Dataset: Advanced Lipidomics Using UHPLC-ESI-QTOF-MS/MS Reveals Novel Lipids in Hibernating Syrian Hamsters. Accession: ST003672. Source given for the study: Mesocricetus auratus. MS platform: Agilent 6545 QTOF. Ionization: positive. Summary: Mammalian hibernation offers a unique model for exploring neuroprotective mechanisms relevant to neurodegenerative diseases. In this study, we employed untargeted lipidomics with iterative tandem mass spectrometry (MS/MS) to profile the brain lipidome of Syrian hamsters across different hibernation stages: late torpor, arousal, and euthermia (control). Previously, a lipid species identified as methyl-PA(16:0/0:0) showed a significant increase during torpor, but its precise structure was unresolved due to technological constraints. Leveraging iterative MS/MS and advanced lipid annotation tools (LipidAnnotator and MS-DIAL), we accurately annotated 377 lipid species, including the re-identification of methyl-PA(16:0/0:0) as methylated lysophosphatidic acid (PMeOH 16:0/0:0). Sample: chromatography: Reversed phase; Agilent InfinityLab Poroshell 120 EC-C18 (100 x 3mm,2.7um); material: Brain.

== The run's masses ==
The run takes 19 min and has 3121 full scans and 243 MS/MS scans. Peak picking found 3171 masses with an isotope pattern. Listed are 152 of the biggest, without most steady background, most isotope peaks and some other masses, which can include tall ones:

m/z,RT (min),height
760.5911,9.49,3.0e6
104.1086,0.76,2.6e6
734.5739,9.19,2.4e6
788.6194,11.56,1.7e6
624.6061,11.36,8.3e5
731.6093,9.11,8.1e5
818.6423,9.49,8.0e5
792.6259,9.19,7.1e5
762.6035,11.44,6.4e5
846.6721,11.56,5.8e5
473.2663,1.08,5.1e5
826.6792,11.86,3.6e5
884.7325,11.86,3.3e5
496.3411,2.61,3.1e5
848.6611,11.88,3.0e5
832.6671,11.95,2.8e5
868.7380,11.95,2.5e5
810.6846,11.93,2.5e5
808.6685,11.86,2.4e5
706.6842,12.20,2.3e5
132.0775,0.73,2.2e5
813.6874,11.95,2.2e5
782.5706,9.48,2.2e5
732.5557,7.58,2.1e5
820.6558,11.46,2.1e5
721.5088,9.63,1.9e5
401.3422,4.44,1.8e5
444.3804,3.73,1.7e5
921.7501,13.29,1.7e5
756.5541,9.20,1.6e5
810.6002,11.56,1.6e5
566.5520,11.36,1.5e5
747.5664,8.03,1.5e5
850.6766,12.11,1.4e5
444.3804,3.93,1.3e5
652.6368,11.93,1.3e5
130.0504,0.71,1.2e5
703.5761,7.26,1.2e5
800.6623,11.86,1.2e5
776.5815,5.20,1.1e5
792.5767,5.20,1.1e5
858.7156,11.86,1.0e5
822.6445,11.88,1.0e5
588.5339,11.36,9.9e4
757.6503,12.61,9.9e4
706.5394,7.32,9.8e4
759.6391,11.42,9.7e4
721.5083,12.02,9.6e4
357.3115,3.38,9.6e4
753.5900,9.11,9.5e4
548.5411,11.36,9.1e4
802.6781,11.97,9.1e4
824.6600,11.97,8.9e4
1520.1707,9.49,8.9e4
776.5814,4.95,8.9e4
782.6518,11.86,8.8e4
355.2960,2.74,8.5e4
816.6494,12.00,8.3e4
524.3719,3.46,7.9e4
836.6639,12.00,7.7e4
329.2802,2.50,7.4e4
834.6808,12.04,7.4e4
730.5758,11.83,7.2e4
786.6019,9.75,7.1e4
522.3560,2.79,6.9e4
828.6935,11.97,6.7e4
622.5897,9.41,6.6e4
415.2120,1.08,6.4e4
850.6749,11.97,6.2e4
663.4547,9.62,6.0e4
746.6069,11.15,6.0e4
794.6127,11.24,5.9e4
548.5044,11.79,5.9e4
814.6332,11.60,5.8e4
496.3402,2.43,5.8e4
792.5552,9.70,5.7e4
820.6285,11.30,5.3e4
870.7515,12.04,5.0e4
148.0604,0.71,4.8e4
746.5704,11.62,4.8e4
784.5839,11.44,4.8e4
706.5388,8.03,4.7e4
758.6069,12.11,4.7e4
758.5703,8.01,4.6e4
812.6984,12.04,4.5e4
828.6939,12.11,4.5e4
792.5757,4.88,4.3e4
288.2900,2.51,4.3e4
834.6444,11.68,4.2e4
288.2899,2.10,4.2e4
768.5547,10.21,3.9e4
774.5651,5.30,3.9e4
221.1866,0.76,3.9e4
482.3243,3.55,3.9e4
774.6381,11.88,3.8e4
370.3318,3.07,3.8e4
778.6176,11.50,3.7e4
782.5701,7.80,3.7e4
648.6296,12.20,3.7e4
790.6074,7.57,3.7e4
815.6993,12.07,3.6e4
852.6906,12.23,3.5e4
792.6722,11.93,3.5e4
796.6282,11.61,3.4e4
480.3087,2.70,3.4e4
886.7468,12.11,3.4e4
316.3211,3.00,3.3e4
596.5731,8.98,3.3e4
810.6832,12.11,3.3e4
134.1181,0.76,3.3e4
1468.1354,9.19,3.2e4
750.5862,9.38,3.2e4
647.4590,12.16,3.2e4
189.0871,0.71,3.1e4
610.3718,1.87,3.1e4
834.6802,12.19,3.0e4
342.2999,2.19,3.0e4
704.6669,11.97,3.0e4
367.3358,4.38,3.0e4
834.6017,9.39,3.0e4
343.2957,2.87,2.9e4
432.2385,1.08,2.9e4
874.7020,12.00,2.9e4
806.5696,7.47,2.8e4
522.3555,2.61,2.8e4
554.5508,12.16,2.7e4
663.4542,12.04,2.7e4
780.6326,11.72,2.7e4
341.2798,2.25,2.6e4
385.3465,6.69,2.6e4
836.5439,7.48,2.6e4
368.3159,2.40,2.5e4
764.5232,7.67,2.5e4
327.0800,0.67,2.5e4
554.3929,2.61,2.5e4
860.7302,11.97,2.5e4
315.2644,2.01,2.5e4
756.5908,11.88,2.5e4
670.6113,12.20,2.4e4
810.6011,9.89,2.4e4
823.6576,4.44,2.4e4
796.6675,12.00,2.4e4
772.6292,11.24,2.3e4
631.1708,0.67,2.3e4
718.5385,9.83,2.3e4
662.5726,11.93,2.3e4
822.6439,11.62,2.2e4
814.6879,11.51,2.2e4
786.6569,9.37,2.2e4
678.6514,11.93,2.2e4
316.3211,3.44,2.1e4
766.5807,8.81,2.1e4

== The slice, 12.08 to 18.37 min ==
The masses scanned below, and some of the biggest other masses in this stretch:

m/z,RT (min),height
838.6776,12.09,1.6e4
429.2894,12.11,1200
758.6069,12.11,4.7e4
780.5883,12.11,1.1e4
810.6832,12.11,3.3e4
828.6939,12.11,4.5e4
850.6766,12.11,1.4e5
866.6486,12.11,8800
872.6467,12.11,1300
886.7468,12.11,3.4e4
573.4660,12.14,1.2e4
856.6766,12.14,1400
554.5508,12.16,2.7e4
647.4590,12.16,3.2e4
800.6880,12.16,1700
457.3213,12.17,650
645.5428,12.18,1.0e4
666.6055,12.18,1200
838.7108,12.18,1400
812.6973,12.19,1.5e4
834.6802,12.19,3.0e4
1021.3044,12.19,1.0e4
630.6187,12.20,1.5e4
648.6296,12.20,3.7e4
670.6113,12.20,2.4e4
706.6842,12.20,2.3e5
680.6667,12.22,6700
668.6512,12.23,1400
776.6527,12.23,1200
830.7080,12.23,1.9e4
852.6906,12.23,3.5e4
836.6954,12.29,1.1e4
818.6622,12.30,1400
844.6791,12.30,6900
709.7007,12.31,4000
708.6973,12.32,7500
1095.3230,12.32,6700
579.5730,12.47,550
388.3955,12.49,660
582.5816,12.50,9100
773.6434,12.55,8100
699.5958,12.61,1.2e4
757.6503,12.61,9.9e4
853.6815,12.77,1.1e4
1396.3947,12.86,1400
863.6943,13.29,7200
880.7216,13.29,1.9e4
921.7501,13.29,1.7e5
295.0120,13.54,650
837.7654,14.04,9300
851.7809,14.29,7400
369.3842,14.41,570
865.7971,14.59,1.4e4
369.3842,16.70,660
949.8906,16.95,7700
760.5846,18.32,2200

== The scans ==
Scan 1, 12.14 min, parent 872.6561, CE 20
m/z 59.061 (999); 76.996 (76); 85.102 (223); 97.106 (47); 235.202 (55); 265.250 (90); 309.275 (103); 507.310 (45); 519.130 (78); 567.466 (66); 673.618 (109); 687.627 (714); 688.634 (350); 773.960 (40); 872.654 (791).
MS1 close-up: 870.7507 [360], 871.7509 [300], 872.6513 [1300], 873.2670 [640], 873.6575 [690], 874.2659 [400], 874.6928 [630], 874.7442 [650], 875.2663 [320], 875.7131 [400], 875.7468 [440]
Low-mass fragments fit 85.102 C6H13+, 59.061 C2H7N2+. Formula: undetermined. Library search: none.

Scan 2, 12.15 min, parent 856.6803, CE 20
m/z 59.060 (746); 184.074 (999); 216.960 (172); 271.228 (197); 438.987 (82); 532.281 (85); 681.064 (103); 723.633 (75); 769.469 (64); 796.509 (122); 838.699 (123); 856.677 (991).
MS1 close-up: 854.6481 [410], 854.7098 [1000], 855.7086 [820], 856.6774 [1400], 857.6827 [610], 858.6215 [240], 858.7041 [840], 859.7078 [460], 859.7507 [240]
Best ion formula, uncertain: C49H95NO8P+.

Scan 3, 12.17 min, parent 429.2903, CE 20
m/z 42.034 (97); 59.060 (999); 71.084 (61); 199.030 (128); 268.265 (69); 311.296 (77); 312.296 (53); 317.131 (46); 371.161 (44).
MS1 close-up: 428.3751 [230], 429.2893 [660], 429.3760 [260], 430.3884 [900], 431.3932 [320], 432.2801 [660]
Low-mass fragments fit 71.084 C5H11+, 59.060 C2H7N2+, 42.034 C2H4N+. Formula: undetermined. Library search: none.

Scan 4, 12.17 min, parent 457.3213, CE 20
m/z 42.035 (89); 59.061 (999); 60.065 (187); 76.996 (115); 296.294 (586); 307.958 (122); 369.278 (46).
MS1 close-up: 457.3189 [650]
Low-mass fragments fit 59.061 C2H7N2+, 42.035 C2H4N+. Formula: undetermined. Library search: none.

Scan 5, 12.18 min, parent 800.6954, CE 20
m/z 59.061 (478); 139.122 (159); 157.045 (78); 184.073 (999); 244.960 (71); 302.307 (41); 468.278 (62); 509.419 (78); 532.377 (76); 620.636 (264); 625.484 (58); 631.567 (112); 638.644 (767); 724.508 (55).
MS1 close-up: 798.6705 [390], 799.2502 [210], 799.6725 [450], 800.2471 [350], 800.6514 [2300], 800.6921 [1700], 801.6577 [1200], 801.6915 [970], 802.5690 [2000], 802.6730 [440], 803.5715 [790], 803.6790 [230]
Precursor loses C6H10O5 to 638.644. Low-mass fragments fit 59.061 C2H7N2+. Formula: undetermined. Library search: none. The spectrum may be mixed.

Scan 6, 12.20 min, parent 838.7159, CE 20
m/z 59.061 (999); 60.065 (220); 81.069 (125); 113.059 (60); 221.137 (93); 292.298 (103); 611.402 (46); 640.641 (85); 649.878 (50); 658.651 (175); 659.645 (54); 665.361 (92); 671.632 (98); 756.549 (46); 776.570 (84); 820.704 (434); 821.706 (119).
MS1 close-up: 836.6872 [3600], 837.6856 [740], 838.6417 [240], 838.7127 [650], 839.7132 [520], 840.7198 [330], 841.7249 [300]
Precursor loses H2O to 820.704, C6H12O6 to 658.651. Low-mass fragments fit 59.061 C2H7N2+. Formula: undetermined. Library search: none.

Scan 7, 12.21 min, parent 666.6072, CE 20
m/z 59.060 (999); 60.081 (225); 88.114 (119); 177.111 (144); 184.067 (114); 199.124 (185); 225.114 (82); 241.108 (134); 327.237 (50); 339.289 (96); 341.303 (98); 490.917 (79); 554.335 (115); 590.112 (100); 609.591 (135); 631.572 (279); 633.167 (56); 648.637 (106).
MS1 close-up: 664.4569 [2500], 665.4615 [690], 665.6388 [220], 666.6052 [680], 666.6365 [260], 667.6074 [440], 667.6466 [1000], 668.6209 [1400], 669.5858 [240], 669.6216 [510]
Precursor loses H2O + NH3 to 631.572. Low-mass fragments fit 88.114 C5H14N+, 60.081 C3H10N+, 59.060 C2H7N2+. Formula: undetermined. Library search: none.

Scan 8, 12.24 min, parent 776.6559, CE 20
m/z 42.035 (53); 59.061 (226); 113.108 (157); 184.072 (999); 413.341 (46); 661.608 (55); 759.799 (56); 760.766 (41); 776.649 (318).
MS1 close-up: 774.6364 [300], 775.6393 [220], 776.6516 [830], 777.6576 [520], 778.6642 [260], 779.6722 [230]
ether phosphatidylcholine; PC O-36:0; C44H90NO7P; [M+H]+.

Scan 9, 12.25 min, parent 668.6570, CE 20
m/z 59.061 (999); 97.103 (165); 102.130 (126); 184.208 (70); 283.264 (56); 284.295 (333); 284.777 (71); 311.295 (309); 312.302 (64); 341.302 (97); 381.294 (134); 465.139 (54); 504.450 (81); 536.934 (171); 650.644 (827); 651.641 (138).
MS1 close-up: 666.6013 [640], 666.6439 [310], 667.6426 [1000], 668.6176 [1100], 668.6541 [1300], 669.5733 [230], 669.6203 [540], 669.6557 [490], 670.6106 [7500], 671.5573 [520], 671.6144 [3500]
Precursor loses H2O to 650.644. Best ion formula, uncertain: C42H86NO4+.

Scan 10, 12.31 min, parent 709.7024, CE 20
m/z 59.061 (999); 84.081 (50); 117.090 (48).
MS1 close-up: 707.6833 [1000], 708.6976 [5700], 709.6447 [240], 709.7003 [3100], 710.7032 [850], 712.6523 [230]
Low-mass fragments fit 59.061 C2H7N2+. Formula candidates: C48H89N2O+ 0.13. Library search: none.

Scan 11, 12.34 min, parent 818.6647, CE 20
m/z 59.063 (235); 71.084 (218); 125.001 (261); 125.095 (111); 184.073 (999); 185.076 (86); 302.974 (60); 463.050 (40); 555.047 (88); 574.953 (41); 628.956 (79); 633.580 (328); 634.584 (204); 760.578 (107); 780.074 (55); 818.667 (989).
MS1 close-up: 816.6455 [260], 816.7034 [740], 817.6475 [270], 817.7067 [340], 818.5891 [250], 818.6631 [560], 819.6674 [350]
phosphatidylcholine; PC 38:0; C46H92NO8P; [M+H]+.

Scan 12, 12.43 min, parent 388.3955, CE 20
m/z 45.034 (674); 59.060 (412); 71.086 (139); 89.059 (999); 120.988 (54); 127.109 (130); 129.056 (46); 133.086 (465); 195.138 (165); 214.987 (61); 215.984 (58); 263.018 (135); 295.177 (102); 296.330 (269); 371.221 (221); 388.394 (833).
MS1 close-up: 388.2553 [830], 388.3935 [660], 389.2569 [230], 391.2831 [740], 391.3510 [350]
Low-mass fragments fit 89.059 C4H9O2+, 71.086 C5H11+, 59.060 C2H7N2+, 45.034 C2H5O+. Formula: undetermined. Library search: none. The spectrum may be mixed.

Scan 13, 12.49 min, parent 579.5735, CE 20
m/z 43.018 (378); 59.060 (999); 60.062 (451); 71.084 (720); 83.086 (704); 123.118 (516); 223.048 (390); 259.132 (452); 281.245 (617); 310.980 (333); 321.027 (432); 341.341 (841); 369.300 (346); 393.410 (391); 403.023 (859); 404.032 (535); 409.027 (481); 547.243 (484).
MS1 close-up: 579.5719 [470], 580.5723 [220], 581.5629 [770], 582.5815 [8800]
Low-mass fragments fit 123.118 C9H15+, 83.086 C6H11+, 71.084 C5H11+, 59.060 C2H7N2+, 43.018 C2H3O+. Formula: undetermined. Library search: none.

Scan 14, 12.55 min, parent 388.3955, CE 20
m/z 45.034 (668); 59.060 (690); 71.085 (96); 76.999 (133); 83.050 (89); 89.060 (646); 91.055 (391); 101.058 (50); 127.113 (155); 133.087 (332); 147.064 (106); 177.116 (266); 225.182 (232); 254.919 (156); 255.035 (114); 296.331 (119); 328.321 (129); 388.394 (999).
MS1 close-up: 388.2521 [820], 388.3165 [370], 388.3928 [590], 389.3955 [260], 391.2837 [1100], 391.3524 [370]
Low-mass fragments fit 89.060 C4H9O2+, 71.085 C5H11+, 59.060 C2H7N2+, 45.034 C2H5O+. Formula: undetermined. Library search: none. The spectrum may be mixed.

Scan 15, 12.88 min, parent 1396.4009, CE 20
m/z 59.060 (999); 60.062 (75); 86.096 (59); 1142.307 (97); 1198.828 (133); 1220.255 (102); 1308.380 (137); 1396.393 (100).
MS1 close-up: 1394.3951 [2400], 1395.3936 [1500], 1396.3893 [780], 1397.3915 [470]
Low-mass fragments fit 86.096 C5H12N+, 59.060 C2H7N2+. Formula: undetermined. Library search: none.

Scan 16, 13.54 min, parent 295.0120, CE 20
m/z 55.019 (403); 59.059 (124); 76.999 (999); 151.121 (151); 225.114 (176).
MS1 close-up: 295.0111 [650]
Low-mass fragments fit 59.059 C2H7N2+, 55.019 C3H3O+. Formula candidates: C11H8N2O6P+ 0.34. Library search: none.

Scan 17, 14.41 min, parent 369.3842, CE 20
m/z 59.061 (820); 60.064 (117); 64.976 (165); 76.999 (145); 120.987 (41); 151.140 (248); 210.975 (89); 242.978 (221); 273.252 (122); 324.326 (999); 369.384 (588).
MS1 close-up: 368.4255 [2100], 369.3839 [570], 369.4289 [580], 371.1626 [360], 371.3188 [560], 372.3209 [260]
Precursor loses C2H7N to 324.326. Best ion formula, uncertain: C23H49N2O+. Confidence 0.58. The spectrum may be mixed.
Chance of each structure for C23H48N2O [M+H]+: Stearamidopropyl dimethylamine, CCCCCCCCCCCCCCCCCC(=O)NCCCN(C)C: 0.46; not listed: 0.54

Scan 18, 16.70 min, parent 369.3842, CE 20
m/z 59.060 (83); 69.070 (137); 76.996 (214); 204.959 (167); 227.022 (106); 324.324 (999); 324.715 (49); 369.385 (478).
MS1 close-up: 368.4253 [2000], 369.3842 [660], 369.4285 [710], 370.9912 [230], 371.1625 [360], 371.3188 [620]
Precursor loses C2H7N to 324.324. Best ion formula, uncertain: C23H49N2O+. Confidence 0.66. The spectrum may be mixed.

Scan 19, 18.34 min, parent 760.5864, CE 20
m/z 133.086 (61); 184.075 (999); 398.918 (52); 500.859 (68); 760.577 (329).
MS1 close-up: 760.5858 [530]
Likely formula C42H82NO8P ([M+H]+, ion C42H83NO8P+). Confidence 0.88. Likely class: Glycerophospholipids.

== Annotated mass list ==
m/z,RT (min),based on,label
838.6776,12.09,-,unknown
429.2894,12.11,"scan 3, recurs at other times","unknown (perhaps background, or a peak's tail)"
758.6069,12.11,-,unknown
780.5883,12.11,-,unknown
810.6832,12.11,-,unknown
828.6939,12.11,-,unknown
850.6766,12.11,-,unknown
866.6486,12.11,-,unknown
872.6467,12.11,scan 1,unknown
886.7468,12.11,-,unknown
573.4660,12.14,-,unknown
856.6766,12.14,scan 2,tentatively C49H95NO8P+
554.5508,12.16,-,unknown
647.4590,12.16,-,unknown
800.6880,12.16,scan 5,unknown
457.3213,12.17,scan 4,unknown
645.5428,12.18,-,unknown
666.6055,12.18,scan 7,unknown
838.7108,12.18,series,"likely a PEG-type polymer or detergent, in a series with steps of C2H4O"
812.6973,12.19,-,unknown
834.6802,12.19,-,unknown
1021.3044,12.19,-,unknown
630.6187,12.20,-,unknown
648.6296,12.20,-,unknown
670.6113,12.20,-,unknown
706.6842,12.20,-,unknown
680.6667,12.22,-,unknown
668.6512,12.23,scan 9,tentatively C42H86NO4+
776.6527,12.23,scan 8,"PC O-36:0, C44H90NO7P [M+H]+"
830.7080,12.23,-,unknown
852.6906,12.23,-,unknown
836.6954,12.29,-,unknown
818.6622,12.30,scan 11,"PC 38:0, C46H92NO8P [M+H]+"
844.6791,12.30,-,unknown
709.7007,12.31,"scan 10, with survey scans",probably an isotope peak of 708.6973
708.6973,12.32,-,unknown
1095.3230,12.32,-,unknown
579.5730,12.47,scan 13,unknown
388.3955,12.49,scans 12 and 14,unknown
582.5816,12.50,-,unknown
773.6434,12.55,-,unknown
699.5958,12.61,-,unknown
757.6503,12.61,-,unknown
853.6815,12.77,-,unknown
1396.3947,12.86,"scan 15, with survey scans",probably an isotope peak of 1393.3973
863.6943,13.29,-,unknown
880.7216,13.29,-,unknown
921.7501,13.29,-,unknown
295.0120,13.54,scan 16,unknown
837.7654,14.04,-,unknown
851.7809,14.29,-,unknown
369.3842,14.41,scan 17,tentatively C23H49N2O+ (the spectrum may be mixed)
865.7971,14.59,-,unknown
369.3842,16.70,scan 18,tentatively C23H49N2O+ (the spectrum may be mixed)
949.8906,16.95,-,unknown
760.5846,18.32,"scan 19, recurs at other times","probably C42H82NO8P [M+H]+ (perhaps background, or a peak's tail)"